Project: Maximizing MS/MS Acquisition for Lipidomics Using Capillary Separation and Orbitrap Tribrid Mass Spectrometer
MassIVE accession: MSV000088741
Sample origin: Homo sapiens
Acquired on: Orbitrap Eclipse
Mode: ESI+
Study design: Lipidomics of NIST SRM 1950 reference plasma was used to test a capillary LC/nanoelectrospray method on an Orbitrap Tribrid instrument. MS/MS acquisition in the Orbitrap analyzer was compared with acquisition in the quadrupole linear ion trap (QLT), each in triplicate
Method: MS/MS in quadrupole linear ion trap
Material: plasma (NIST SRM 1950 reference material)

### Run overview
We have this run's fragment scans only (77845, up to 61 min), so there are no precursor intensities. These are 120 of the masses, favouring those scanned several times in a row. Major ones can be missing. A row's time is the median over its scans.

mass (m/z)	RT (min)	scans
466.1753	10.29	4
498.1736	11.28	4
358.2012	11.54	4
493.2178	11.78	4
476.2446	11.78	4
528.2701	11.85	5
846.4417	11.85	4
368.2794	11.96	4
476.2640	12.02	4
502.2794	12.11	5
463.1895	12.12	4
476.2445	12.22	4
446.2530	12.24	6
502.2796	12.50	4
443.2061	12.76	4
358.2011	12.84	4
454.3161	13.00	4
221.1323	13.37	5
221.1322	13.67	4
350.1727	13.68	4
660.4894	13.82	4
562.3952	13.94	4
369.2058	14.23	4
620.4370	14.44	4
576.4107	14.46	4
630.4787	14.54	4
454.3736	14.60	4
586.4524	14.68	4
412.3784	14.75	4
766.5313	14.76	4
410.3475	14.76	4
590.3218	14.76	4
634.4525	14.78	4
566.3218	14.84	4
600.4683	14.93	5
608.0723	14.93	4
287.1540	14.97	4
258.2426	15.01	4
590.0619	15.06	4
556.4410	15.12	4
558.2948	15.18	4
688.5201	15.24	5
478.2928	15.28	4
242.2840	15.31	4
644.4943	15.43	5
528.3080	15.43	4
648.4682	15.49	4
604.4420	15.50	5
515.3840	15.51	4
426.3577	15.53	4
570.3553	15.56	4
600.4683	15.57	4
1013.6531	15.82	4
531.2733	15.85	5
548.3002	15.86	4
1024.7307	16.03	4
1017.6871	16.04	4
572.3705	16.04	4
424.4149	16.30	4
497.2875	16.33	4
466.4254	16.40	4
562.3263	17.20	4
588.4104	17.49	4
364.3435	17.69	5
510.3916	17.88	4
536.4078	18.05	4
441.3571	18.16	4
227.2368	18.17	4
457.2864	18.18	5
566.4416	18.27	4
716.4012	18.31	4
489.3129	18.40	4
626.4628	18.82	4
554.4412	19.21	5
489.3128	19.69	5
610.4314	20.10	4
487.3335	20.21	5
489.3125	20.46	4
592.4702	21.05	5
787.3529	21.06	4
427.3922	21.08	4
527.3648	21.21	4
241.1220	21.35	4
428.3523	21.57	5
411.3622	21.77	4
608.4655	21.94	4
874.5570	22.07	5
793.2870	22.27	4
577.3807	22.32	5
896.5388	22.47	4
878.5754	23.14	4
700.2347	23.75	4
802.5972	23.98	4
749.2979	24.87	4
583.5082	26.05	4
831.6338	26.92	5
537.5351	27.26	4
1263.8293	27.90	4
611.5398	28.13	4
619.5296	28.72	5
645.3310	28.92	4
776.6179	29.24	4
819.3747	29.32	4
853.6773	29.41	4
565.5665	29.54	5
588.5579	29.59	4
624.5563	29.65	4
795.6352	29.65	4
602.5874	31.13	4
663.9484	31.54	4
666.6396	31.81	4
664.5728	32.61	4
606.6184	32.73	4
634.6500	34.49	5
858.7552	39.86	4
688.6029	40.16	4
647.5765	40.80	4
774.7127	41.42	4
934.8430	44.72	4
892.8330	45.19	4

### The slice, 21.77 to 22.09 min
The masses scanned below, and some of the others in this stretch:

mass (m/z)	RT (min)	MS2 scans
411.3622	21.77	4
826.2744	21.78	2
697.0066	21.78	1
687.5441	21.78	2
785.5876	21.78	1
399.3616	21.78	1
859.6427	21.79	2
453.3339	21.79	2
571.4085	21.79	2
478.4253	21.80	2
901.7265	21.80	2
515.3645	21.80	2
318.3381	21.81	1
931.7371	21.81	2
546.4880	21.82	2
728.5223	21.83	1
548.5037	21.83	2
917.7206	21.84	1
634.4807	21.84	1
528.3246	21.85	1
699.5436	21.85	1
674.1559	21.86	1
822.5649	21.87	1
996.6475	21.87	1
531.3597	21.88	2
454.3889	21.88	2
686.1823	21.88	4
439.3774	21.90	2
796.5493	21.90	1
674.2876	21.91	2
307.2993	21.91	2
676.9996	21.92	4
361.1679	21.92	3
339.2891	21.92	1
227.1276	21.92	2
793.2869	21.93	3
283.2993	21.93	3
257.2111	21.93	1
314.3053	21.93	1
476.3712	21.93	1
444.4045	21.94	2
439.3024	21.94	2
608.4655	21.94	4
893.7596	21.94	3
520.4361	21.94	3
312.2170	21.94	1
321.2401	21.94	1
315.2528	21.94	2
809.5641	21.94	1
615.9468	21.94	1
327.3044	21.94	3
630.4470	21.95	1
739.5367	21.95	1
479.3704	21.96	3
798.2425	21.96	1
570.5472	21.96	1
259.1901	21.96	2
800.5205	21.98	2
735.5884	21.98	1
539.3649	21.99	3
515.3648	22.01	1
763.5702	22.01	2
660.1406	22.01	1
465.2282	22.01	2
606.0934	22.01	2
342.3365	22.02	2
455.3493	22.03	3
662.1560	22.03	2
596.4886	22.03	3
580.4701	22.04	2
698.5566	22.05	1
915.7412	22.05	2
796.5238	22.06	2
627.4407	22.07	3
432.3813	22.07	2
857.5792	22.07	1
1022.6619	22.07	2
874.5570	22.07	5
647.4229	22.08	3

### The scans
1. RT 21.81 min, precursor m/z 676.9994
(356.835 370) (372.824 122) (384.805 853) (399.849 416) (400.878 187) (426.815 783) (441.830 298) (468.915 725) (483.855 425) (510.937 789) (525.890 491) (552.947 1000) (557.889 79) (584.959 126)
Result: Likely inorganic or metal-containing ion. Confidence 0.65.

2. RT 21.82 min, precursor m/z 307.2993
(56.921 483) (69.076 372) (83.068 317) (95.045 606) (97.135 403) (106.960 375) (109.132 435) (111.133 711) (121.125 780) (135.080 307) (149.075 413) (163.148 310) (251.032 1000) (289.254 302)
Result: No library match. No formula scored well.

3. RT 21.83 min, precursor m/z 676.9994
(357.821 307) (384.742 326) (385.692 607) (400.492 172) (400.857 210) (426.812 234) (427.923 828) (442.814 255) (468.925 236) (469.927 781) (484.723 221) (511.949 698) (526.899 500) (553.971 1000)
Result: Likely inorganic or metal-containing ion. Confidence 0.65.

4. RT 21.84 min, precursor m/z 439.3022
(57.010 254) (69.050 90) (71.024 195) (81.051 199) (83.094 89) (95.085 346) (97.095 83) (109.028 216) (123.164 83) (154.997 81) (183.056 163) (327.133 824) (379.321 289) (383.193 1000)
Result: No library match. No formula scored well.

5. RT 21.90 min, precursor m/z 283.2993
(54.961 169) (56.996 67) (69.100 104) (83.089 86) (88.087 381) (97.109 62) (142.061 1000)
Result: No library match. No formula scored well.

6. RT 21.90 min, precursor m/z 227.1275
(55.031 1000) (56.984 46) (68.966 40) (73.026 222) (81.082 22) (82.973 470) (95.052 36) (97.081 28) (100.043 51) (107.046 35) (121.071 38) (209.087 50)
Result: The ion is C12H19O4+. A better scan would help confirm this. Much of the strong signal is not assigned to this ion.

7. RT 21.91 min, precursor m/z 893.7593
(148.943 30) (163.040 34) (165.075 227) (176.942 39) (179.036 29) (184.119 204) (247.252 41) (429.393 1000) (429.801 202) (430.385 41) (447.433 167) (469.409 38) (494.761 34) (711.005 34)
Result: Ion formula probably C58H101O6+. Confidence 0.70. Class: Glycerolipids.

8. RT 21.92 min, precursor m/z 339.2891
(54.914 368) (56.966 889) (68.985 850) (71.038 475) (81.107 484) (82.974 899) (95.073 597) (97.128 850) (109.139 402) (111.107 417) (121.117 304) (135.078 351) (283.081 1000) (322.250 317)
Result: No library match. No formula scored well.

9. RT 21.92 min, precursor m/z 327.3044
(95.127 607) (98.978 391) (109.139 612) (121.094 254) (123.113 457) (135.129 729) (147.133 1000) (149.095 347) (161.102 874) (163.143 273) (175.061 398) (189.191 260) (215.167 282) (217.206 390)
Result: Ion formula probably C24H39+. A better scan would help confirm this. Much of the strong signal is not assigned to this ion.

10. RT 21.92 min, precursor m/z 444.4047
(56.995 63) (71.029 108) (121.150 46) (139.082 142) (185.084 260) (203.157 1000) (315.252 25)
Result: The ion is C26H54NO4+. A better scan would help confirm this. Much of the strong signal is not assigned to this ion.

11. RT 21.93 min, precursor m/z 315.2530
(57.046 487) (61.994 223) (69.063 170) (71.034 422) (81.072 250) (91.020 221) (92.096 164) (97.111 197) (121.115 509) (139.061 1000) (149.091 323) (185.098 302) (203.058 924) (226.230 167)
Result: The ion is C18H35O4+. A better scan would help confirm this. Much of the strong signal is not assigned to this ion.

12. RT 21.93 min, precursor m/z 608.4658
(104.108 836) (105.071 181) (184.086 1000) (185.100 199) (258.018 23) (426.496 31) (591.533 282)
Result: Ion formula probably C32H67NO7P+.

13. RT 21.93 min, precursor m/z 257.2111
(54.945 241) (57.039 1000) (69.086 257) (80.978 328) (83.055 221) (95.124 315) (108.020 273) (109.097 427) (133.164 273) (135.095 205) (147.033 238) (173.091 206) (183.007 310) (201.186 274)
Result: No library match. No formula scored well.

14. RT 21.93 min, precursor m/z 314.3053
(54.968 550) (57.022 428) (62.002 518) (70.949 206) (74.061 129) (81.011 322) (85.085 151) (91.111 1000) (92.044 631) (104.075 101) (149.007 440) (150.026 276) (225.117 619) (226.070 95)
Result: Ion formula probably C19H40NO2+. May be an in-source fragment. Much of the strong signal is not assigned to this ion.

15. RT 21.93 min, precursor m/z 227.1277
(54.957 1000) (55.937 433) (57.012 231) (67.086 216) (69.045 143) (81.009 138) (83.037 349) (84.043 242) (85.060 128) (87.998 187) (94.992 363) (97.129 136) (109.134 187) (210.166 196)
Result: The ion is C12H19O4+. A better scan would help confirm this. Much of the strong signal is not assigned to this ion.

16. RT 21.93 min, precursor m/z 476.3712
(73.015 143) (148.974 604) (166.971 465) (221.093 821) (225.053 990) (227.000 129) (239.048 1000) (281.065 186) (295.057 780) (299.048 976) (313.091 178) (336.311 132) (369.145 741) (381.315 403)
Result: The ion is C27H51NNaO4+. This ion alone may not settle the call.

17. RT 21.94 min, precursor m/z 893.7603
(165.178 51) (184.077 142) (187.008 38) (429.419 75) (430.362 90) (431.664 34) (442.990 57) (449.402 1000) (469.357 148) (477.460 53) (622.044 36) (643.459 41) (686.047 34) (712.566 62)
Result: Ion formula probably C58H101O6+. A better scan would help confirm this.

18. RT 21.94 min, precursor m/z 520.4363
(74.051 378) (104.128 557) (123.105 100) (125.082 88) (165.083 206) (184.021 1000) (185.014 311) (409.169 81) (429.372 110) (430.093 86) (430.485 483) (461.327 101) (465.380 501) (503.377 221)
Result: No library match. No formula scored well. Neutral losses: C3H9NO2 to 429.372.

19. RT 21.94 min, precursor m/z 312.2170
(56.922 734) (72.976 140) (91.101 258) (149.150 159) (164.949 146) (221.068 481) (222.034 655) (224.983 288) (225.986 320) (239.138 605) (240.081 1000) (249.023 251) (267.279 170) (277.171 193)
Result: Ion formula probably C17H30NO4+. This ion alone may not settle the call. Much of the strong signal is not assigned to this ion.

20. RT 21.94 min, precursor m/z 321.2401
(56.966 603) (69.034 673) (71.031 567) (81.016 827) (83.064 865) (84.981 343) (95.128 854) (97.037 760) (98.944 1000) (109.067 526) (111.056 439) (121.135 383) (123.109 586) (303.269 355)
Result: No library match. No formula scored well.

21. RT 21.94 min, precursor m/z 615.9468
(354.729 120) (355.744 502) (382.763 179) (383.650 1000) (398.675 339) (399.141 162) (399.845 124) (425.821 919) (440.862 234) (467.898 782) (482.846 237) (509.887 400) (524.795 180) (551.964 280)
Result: Likely inorganic or metal-containing ion. Confidence 0.65.

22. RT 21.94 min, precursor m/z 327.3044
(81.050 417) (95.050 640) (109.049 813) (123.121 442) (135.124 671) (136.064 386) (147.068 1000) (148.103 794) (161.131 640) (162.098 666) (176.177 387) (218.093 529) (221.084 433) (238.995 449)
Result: Ion formula probably C24H39+. A better scan would help confirm this. Much of the strong signal is not assigned to this ion.

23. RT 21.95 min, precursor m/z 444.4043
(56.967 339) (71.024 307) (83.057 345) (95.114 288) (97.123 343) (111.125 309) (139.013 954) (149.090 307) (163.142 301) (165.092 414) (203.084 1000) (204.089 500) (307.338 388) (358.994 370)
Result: Ion formula probably C26H54NO4+. Much of the strong signal is not assigned to this ion.

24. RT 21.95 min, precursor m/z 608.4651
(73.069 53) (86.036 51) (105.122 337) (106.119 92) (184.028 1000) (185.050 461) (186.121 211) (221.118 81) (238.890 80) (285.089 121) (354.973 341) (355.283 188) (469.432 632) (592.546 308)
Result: Ion formula probably C32H67NO7P+.

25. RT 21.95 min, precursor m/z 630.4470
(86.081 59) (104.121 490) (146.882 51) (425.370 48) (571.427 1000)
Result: Ion formula probably C32H66NNaO7P+. This ion alone may not settle the call. Much of the strong signal is not assigned to this ion.

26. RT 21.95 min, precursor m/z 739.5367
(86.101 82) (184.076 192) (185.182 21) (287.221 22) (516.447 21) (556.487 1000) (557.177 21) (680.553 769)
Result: Tentatively the lipid SM 34:2;O3 (C39H77N2O7P, [M+Na]+). This ion alone may not settle the call. Confidence 0.53.

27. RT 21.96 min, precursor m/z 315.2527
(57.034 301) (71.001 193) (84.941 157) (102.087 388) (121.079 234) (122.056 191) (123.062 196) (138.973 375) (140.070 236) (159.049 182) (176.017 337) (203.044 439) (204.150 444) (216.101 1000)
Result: The ion is C18H35O4+. A better scan would help confirm this. Much of the strong signal is not assigned to this ion.

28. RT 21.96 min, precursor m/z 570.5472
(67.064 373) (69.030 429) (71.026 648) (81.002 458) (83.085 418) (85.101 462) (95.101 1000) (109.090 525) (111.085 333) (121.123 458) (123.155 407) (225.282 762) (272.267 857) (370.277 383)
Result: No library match. No formula scored well.

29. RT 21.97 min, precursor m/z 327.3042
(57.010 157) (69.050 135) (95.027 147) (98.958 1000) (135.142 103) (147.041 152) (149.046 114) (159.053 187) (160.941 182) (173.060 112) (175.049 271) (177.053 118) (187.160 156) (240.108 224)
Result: Ion formula probably C24H39+. A better scan would help confirm this. Much of the strong signal is not assigned to this ion.

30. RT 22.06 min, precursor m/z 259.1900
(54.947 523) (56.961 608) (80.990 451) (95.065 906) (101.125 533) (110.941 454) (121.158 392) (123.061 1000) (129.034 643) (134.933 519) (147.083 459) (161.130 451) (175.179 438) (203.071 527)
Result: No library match. No formula scored well.

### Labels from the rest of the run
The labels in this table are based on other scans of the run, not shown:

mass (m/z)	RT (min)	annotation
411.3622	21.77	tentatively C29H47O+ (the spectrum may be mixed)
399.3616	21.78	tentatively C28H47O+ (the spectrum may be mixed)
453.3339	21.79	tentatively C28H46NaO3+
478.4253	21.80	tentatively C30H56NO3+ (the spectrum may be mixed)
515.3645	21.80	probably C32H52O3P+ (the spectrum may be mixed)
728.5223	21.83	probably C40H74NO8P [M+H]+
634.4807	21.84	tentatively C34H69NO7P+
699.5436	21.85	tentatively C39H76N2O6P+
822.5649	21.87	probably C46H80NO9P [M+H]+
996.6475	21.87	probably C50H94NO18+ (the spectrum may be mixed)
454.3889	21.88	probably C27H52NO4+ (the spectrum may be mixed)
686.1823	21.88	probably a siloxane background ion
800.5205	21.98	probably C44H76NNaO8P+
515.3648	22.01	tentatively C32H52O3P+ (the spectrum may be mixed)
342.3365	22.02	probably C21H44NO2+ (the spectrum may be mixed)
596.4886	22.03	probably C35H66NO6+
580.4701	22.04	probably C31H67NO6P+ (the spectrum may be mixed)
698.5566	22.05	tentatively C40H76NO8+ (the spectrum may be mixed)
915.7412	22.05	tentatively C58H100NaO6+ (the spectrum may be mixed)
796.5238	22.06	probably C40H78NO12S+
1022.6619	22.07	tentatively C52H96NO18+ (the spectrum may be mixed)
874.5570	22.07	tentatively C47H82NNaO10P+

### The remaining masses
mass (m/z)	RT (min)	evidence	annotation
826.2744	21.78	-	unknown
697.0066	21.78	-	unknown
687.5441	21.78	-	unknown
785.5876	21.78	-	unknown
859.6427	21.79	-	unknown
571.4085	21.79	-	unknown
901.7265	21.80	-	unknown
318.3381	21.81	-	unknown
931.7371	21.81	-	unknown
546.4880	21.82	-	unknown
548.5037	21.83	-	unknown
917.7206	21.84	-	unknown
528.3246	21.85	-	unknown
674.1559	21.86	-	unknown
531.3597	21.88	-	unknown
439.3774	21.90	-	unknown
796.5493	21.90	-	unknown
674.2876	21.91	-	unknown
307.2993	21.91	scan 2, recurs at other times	unknown (perhaps background, or a peak's tail)
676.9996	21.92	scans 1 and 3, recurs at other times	probably an inorganic or metal-containing ion (perhaps background, or a peak's tail)
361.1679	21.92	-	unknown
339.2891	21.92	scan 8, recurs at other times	unknown (perhaps background, or a peak's tail)
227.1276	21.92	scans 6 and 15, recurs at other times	probably C12H19O4+ (the spectrum may be mixed) (perhaps background, or a peak's tail)
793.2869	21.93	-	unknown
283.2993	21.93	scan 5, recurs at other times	unknown (perhaps background, or a peak's tail)
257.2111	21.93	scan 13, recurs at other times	unknown (perhaps background, or a peak's tail)
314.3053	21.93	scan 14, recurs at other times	tentatively C19H40NO2+ (the spectrum may be mixed) (perhaps background, or a peak's tail)
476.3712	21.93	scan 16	probably C27H51NNaO4+
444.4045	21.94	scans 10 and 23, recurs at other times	probably C26H54NO4+ (the spectrum may be mixed) (perhaps background, or a peak's tail)
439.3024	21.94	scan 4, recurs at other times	unknown (perhaps background, or a peak's tail)
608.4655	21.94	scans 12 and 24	tentatively C32H67NO7P+
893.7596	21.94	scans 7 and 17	tentatively C58H101O6+
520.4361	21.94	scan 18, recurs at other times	unknown (perhaps background, or a peak's tail)
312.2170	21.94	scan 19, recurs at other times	tentatively C17H30NO4+ (the spectrum may be mixed) (perhaps background, or a peak's tail)
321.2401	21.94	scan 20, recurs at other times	unknown (perhaps background, or a peak's tail)
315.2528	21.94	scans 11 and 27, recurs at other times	probably C18H35O4+ (the spectrum may be mixed) (perhaps background, or a peak's tail)
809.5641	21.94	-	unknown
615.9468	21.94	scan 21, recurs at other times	probably an inorganic or metal-containing ion (perhaps background, or a peak's tail)
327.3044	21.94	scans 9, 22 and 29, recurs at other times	tentatively C24H39+ (the spectrum may be mixed) (perhaps background, or a peak's tail)
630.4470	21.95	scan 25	tentatively C32H66NNaO7P+ (the spectrum may be mixed)
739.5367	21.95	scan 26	tentatively SM 34:2;O3, C39H77N2O7P [M+Na]+
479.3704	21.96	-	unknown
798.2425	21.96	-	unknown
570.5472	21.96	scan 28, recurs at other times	unknown (perhaps background, or a peak's tail)
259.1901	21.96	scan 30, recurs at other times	unknown (perhaps background, or a peak's tail)
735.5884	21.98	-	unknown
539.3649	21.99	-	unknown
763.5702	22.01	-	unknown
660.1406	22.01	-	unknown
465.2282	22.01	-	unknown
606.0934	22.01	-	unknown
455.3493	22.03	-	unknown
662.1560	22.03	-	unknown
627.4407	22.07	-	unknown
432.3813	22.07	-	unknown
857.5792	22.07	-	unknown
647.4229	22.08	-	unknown